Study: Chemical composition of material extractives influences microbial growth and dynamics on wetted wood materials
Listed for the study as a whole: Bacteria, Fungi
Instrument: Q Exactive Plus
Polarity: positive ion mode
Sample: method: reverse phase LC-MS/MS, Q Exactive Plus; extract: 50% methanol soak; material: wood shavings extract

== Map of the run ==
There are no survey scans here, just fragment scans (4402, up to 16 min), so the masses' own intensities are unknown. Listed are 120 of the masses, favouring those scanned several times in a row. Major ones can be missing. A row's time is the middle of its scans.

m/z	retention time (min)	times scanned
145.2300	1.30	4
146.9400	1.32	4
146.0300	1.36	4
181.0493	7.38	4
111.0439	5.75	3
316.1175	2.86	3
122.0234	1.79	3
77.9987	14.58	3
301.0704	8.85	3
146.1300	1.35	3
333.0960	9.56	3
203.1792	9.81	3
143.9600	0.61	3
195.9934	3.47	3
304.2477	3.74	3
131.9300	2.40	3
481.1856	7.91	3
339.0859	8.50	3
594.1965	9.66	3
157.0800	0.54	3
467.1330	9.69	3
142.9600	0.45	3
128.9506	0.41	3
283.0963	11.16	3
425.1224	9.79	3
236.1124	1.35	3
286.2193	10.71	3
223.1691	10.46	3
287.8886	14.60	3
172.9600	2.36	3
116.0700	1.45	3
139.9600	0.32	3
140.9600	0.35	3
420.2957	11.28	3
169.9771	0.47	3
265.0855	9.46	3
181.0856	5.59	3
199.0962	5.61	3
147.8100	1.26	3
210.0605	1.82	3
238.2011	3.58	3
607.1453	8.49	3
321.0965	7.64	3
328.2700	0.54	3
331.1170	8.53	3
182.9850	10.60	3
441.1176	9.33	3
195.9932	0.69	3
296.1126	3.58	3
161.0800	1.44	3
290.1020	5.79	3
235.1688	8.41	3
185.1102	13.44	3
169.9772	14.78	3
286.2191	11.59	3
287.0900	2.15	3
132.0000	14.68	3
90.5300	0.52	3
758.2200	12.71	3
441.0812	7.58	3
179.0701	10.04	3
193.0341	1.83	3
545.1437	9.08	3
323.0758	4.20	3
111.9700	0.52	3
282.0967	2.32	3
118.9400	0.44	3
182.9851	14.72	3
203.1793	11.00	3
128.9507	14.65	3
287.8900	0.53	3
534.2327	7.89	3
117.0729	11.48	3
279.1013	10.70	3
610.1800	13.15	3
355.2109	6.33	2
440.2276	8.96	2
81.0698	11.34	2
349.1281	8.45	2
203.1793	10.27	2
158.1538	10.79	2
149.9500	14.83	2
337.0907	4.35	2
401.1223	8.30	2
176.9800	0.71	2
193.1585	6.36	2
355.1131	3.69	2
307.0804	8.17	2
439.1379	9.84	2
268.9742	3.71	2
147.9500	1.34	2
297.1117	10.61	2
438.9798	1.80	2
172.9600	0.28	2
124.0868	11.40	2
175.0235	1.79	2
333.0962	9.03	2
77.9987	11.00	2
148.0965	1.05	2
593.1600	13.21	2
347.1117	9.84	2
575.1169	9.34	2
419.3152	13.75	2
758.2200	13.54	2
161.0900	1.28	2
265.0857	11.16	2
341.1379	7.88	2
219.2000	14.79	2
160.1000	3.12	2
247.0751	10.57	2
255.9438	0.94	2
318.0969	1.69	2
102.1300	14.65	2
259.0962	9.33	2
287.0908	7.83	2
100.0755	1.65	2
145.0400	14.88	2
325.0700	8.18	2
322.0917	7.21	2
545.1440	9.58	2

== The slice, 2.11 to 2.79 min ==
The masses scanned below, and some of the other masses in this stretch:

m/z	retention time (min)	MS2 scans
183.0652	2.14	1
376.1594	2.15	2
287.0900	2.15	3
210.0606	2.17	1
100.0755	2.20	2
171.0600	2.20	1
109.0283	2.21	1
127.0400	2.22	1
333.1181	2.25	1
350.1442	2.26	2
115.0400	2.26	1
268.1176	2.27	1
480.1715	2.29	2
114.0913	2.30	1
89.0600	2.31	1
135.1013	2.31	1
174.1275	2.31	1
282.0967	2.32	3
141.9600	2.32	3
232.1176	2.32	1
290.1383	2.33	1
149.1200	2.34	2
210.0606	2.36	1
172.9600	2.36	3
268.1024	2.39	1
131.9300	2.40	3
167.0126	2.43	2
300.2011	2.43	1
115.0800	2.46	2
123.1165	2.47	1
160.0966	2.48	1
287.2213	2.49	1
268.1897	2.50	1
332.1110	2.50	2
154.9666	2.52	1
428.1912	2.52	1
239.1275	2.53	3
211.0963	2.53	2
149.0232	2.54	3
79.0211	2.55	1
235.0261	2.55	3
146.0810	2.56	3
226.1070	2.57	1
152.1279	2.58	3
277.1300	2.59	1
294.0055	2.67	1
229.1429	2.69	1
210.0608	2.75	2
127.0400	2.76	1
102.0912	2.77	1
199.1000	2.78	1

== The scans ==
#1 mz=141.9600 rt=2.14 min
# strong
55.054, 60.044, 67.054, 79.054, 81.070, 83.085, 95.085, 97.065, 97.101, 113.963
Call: No confident match or formula.

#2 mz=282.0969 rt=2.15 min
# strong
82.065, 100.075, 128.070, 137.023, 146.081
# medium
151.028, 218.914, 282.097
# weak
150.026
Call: Tentative composition C13H16NO6+.
Annotated peaks:
m/z 82.065 C5H8N+
m/z 100.075 C5H10NO+
m/z 128.070 C6H10NO2+
m/z 137.023 C7H5O3+
m/z 146.081 C6H12NO3+
m/z 282.097 precursor

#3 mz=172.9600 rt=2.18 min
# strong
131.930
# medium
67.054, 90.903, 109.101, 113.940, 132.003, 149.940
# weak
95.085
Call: Likely inorganic or metal-containing ion.

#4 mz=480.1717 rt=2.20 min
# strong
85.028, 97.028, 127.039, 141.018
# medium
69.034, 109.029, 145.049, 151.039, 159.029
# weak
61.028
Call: Likely formula C19H26O13 ([M+NH4]+, ion C19H30NO13+). Class: Organooxygen compounds.
Annotated peaks:
m/z 61.028 C2H5O2+
m/z 69.034 C4H5O+
m/z 85.028 C4H5O2+
m/z 97.028 C5H5O2+
m/z 109.029 C6H5O2+
m/z 127.039 C6H7O3+
m/z 141.018 C6H5O4+
m/z 145.049 C6H9O4+
m/z 151.039 C8H7O3+
m/z 159.029 C6H7O5+

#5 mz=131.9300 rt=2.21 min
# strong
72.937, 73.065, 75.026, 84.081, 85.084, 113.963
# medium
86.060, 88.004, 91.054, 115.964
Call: Likely inorganic or metal-containing ion. A better scan would help confirm this.

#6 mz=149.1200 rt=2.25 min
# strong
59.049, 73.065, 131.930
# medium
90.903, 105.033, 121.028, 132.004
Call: Not annotated.

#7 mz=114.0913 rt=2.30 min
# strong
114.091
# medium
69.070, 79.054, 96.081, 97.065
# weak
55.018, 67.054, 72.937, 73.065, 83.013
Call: The ion is C6H12NO+.
Annotated peaks:
m/z 55.018 C3H3O+ (C3H9N lost)
m/z 67.054 C5H7+ (CH5NO lost)
m/z 69.070 C5H9+ (CH3NO lost)
m/z 73.065 C4H9O+ (C2H3N lost)
m/z 79.054 C6H7+ (H2O + NH3 lost)
m/z 96.081 C6H10N+ (H2O lost)
m/z 97.065 C6H9O+ (NH3 lost)
m/z 114.091 precursor

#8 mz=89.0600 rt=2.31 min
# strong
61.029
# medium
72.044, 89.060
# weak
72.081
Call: The ion is C4H9O2+. May be an in-source fragment.
Annotated peaks:
m/z 61.029 C2H5O2+ (C2H4 lost)
m/z 89.060 precursor

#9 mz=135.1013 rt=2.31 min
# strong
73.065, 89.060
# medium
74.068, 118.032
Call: The ion is C6H15O3+. Class: Organooxygen compounds.
Annotated peaks:
m/z 73.065 C4H9O+ (C2H6O2 lost)
m/z 89.060 C4H9O2+ (C2H6O lost)

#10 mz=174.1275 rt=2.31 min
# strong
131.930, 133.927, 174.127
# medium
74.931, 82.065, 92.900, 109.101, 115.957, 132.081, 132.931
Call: Tentative composition C12H16N+. The call may need more than this one scan. Much of the strong signal is not assigned to this ion.

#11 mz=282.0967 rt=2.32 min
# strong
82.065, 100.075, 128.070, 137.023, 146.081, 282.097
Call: Tentative composition C13H16NO6+.
Annotated peaks:
m/z 82.065 C5H8N+
m/z 100.075 C5H10NO+
m/z 128.070 C6H10NO2+
m/z 137.023 C7H5O3+
m/z 146.081 C6H12NO3+
m/z 282.097 precursor

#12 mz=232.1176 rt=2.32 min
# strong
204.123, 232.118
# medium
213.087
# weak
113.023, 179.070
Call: The ion is C10H18NO5+.
Annotated peaks:
m/z 113.023 C5H5O3+
m/z 179.070 C10H11O3+ (2 H2O + NH3 lost)
m/z 204.123 C9H18NO4+ (CO lost)
m/z 232.118 precursor

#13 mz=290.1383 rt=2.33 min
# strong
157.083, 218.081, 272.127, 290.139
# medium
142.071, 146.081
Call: Likely formula C16H19NO4 ([M+H]+, ion C16H20NO4+).

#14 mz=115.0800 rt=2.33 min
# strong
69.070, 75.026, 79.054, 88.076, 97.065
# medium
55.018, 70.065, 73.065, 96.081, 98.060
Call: No annotation.

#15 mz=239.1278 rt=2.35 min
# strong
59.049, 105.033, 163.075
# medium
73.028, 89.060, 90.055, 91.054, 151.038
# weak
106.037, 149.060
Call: Likely formula C13H18O4 ([M+H]+, ion C13H19O4+).
Annotated peaks:
m/z 59.049 C3H7O+
m/z 73.028 C3H5O2+
m/z 89.060 C4H9O2+
m/z 91.054 C7H7+
m/z 105.033 C7H5O+
m/z 149.060 C9H9O2+ (C4H10O2 lost)
m/z 151.038 C8H7O3+ (C5H12O lost)
m/z 163.075 C10H11O2+ (C3H8O2 lost)
Possible structures for C13H18O4 [M+H]+ (probability):
2-[2-(2-methoxyethoxy)ethoxy]-1-phenylethanone, COCCOCCOCC(=O)c1ccccc1, p=0.14
1-(2-hydroxypropoxy)propan-2-yl benzoate, CC(O)COCC(C)OC(=O)c1ccccc1, p=0.09
other, p=0.77

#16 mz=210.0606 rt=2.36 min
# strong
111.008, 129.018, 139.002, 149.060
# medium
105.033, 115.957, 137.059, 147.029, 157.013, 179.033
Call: Tentatively Citric acid, O=C(O)CC(O)(CC(=O)O)C(=O)O (C6H8O7, [M+NH4]+). Class: Carboxylic acids and derivatives.
Annotated peaks:
m/z 111.008 C5H3O3+
m/z 129.018 C5H5O4+
m/z 147.029 C5H7O5+ (CH5NO2 lost)
m/z 157.013 C6H5O5+ (2 H2O + NH3 lost)
Possible structures for C6H8O7 [M+NH4]+ (probability):
Citric acid, O=C(O)CC(O)(CC(=O)O)C(=O)O, p=0.64
2-(dioxiran-3-ylmethyl)-2-hydroxybutanedioic acid, O=C(O)CC(O)(CC1OO1)C(=O)O, p=0.06
2-[(3R)-3,5,5-trihydroxy-2-oxooxolan-3-yl]acetic acid, O=C(O)CC1(O)CC(O)(O)OC1=O, p=0.05
2-(1-hydroperoxyethenyl)-2-hydroxybutanedioic acid, C=C(OO)C(O)(CC(=O)O)C(=O)O, p=0.05
other, p=0.20

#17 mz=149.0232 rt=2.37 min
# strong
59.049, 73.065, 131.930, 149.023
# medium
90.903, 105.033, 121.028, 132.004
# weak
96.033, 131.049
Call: Tentative composition C8H5O3+. May be an in-source fragment. Much of the strong signal is not assigned to this ion.

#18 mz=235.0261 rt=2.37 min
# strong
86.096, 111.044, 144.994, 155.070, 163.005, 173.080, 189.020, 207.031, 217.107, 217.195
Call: Precursor loses CO to 207.031, CH2O2 to 189.020, SO3 to 155.070. Low-mass fragments fit 155.070 C8H11O3+, 111.044 C6H7O2+.

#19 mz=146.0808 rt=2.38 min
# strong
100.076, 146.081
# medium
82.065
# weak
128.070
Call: Likely formula C6H11NO3 ([M+H]+, ion C6H12NO3+). Class: Carboxylic acids and derivatives.
Annotated peaks:
m/z 82.065 C5H8N+ (CH2O2 + H2O lost)
m/z 100.076 C5H10NO+ (CH2O2 lost)
m/z 128.070 C6H10NO2+ (H2O lost)
m/z 146.081 precursor
Possible structures for C6H11NO3 [M+H]+ (probability):
CN1CC(O)CC1C(=O)O, p=0.20
O=C(O)C1CCC(O)CN1, p=0.09
other, p=0.71

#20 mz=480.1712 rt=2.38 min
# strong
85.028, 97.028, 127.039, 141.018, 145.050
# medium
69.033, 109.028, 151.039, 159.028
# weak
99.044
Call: Likely formula C19H26O13 ([M+NH4]+, ion C19H30NO13+). Class: Organooxygen compounds.
Annotated peaks:
m/z 69.033 C4H5O+
m/z 85.028 C4H5O2+
m/z 97.028 C5H5O2+
m/z 99.044 C5H7O2+
m/z 109.028 C6H5O2+
m/z 127.039 C6H7O3+
m/z 141.018 C6H5O4+
m/z 145.050 C6H9O4+
m/z 151.039 C8H7O3+
m/z 159.028 C6H7O5+

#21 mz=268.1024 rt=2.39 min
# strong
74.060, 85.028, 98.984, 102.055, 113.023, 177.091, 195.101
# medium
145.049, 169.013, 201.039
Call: The ion is C9H18NO8+.
Annotated peaks:
m/z 85.028 C4H5O2+
m/z 113.023 C5H5O3+
m/z 145.049 C6H9O4+
m/z 169.013 C7H5O5+
m/z 201.039 C8H9O6+

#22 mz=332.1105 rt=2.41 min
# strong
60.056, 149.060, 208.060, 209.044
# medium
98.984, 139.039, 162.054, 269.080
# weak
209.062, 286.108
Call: Low-mass fragments fit 139.039 C7H7O3+.

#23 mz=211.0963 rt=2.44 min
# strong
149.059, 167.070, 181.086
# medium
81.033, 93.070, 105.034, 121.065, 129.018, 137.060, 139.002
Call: The ion is C11H15O4+.
Annotated peaks:
m/z 81.033 C5H5O+
m/z 93.070 C7H9+
m/z 105.034 C7H5O+
m/z 121.065 C8H9O+ (C3H6O3 lost)
m/z 129.018 C5H5O4+ (C6H10 lost)
m/z 137.060 C8H9O2+ (C3H6O2 lost)
m/z 149.059 C9H9O2+ (C2H6O2 lost)
m/z 167.070 C9H11O3+ (C2H4O lost)
m/z 181.086 C10H13O3+ (CH2O lost)

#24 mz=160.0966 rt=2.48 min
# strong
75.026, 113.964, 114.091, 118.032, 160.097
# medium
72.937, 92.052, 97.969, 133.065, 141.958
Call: Likely formula C7H13NO3 ([M+H]+, ion C7H14NO3+). Much of the strong signal is not assigned to this ion.

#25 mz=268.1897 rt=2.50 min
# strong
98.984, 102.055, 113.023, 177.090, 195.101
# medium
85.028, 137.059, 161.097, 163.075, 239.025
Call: The ion is C15H26NO3+.
Annotated peaks:
m/z 85.028 C4H5O2+
m/z 113.023 C5H5O3+
m/z 137.059 C8H9O2+
m/z 195.101 C11H15O3+ (C4H11N lost)

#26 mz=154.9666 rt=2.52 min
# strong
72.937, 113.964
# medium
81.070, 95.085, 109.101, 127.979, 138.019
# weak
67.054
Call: Likely inorganic or metal-containing ion.

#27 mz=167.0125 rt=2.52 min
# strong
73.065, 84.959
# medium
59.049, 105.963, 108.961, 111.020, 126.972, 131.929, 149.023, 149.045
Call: Low-mass fragments fit 59.049 C3H7O+.

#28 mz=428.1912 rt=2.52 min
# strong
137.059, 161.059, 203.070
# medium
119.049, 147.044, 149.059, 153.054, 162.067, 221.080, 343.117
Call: Likely formula C20H26O9 ([M+NH4]+, ion C20H30NO9+).
Annotated peaks:
m/z 119.049 C8H7O+
m/z 137.059 C8H9O2+
m/z 147.044 C9H7O2+
m/z 149.059 C9H9O2+
m/z 153.054 C8H9O3+
m/z 161.059 C10H9O2+
m/z 162.067 C10H10O2+•
m/z 203.070 C12H11O3+
m/z 221.080 C12H13O4+
m/z 343.117 C19H19O6+
Possible structures for C20H26O9 [M+NH4]+ (probability):
COc1cc(C(O)C(CO)Oc2ccc(C(O)C(O)CO)cc2OC)ccc1O, p=0.49
other, p=0.51

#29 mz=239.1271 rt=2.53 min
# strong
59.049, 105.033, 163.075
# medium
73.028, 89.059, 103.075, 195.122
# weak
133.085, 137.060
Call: Likely formula C13H18O4 ([M+H]+, ion C13H19O4+).
Annotated peaks:
m/z 59.049 C3H7O+
m/z 73.028 C3H5O2+
m/z 89.059 C4H9O2+
m/z 103.075 C5H11O2+
m/z 105.033 C7H5O+
m/z 133.085 C6H13O3+
m/z 137.060 C8H9O2+
m/z 163.075 C10H11O2+ (C3H8O2 lost)
Possible structures for C13H18O4 [M+H]+ (probability):
2-[2-(2-methoxyethoxy)ethoxy]-1-phenylethanone, COCCOCCOCC(=O)c1ccccc1, p=0.14
1-(2-hydroxypropoxy)propan-2-yl benzoate, CC(O)COCC(C)OC(=O)c1ccccc1, p=0.09
other, p=0.77

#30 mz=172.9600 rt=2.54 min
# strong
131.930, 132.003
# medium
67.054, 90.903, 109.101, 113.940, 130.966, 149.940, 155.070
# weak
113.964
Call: Likely inorganic or metal-containing ion.

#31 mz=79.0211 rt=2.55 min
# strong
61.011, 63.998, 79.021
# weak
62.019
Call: Likely Dimethyl sulfoxide, C[S+](C)[O-] or a close isomer (C2H6OS, [M+H]+).
Annotated peaks:
m/z 61.011 C2H5S+ (H2O lost)
m/z 79.021 precursor
Possible structures for C2H6OS [M+H]+ (probability):
Dimethyl sulfoxide, C[S+](C)[O-], p=0.45
other, p=0.55

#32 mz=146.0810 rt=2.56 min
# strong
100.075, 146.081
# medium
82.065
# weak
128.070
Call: Likely formula C6H11NO3 ([M+H]+, ion C6H12NO3+). Class: Carboxylic acids and derivatives.
Annotated peaks:
m/z 82.065 C5H8N+ (CH2O2 + H2O lost)
m/z 100.075 C5H10NO+ (CH2O2 lost)
m/z 128.070 C6H10NO2+ (H2O lost)
m/z 146.081 precursor
Possible structures for C6H11NO3 [M+H]+ (probability):
CN1CC(O)CC1C(=O)O, p=0.20
O=C(O)C1CCC(O)CN1, p=0.09
other, p=0.71

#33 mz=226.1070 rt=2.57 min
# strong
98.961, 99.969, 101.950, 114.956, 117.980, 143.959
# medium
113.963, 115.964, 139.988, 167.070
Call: The ion is C11H16NO4+. This ion alone may not settle the call. Much of the strong signal is not assigned to this ion.

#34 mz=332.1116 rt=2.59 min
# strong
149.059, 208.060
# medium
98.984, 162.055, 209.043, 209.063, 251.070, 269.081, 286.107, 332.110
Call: Likely formula C17H17NO6 ([M+H]+, ion C17H18NO6+). Class: Isoquinolines and derivatives.
Annotated peaks:
m/z 149.059 C9H9O2+
m/z 162.055 C9H8NO2+
m/z 208.060 C10H10NO4+
m/z 209.043 C10H9O5+
m/z 251.070 C16H11O3+
m/z 269.081 C16H13O4+ (CH5NO2 lost)
m/z 286.107 C16H16NO4+ (CH2O2 lost)
m/z 332.110 precursor
Possible structures for C17H17NO6 [M+H]+ (probability):
O=C(O)C1(Cc2ccc(O)c(O)c2)NCCc2cc(O)c(O)cc21, p=0.16
O=C(O)C1Cc2cc(O)c(O)cc2C(Cc2ccc(O)c(O)c2)N1 (in silico), p=0.16
other, p=0.68

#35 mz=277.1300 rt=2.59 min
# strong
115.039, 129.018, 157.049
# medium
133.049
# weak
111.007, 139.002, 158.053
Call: Low-mass fragments fit 115.039 C5H7O3+.

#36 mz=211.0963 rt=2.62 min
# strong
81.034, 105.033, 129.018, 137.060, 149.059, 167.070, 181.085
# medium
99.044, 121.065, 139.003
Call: The ion is C11H15O4+.
Annotated peaks:
m/z 81.034 C5H5O+
m/z 99.044 C5H7O2+
m/z 105.033 C7H5O+
m/z 121.065 C8H9O+ (C3H6O3 lost)
m/z 129.018 C5H5O4+ (C6H10 lost)
m/z 137.060 C8H9O2+ (C3H6O2 lost)
m/z 149.059 C9H9O2+ (C2H6O2 lost)
m/z 167.070 C9H11O3+ (C2H4O lost)
m/z 181.085 C10H13O3+ (CH2O lost)

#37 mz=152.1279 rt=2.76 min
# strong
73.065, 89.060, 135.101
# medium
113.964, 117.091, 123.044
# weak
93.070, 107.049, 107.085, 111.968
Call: Likely formula C6H14O3 ([M+NH4]+, ion C6H18NO3+). Class: Organooxygen compounds.
Annotated peaks:
m/z 73.065 C4H9O+
m/z 89.060 C4H9O2+
m/z 117.091 C6H13O2+ (H2O + NH3 lost)
m/z 135.101 C6H15O3+ (NH3 lost)
Possible structures for C6H14O3 [M+NH4]+ (probability):
2-(2-Ethoxyethoxy)ethanol, CCOCCOCCO, p=0.62
other, p=0.38

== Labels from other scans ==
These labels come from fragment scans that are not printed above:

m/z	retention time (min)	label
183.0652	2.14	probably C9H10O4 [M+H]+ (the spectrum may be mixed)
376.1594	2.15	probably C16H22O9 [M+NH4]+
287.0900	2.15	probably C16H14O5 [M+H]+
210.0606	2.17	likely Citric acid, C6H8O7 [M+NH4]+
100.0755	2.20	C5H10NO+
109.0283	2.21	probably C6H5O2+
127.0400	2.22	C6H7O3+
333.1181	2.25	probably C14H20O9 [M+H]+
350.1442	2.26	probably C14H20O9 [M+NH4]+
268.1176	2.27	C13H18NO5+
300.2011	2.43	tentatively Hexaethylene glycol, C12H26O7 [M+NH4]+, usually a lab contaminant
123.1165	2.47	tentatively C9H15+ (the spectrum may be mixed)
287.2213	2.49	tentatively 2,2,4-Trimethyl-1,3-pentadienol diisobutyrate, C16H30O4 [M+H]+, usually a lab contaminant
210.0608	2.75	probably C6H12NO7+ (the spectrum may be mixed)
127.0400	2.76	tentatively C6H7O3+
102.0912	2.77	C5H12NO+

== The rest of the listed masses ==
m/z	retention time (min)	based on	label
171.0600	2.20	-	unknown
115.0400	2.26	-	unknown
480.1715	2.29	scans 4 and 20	probably C19H26O13 [M+NH4]+
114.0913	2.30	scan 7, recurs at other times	C6H12NO+ (perhaps background, or a peak's tail)
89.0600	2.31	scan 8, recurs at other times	C4H9O2+ (perhaps background, or a peak's tail)
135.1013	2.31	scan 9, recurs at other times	C6H15O3+ (perhaps background, or a peak's tail)
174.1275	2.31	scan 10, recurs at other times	tentatively C12H16N+ (the spectrum may be mixed) (perhaps background, or a peak's tail)
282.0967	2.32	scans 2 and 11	tentatively C13H16NO6+
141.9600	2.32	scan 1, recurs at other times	unknown (perhaps background, or a peak's tail)
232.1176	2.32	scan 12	C10H18NO5+
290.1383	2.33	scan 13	probably C16H19NO4 [M+H]+
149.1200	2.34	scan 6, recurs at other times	unknown (perhaps background, or a peak's tail)
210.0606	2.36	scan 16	tentatively Citric acid, C6H8O7 [M+NH4]+
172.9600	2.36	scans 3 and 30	probably an inorganic or metal-containing ion
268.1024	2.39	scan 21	C9H18NO8+
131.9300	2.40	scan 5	probably an inorganic or metal-containing ion
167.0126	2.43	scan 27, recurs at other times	unknown (perhaps background, or a peak's tail)
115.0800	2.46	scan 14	unknown
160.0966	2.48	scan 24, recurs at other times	probably C7H13NO3 [M+H]+ (the spectrum may be mixed) (perhaps background, or a peak's tail)
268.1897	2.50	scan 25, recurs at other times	C15H26NO3+ (perhaps background, or a peak's tail)
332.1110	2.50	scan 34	probably C17H17NO6 [M+H]+
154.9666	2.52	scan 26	probably an inorganic or metal-containing ion
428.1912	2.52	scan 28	probably C20H26O9 [M+NH4]+
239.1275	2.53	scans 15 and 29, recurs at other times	probably C13H18O4 [M+H]+ (perhaps background, or a peak's tail)
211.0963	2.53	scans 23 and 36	C11H15O4+
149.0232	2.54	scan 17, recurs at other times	tentatively C8H5O3+ (the spectrum may be mixed) (perhaps background, or a peak's tail)
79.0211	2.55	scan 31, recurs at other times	likely Dimethyl sulfoxide or an isomer, C2H6OS [M+H]+, usually a lab contaminant (perhaps background, or a peak's tail)
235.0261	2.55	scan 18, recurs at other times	unknown (perhaps background, or a peak's tail)
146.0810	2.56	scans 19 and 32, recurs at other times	probably C6H11NO3 [M+H]+ (perhaps background, or a peak's tail)
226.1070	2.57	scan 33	probably C11H16NO4+ (the spectrum may be mixed)
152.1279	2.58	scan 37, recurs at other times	probably C6H14O3 [M+NH4]+ (perhaps background, or a peak's tail)
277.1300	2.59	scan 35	unknown
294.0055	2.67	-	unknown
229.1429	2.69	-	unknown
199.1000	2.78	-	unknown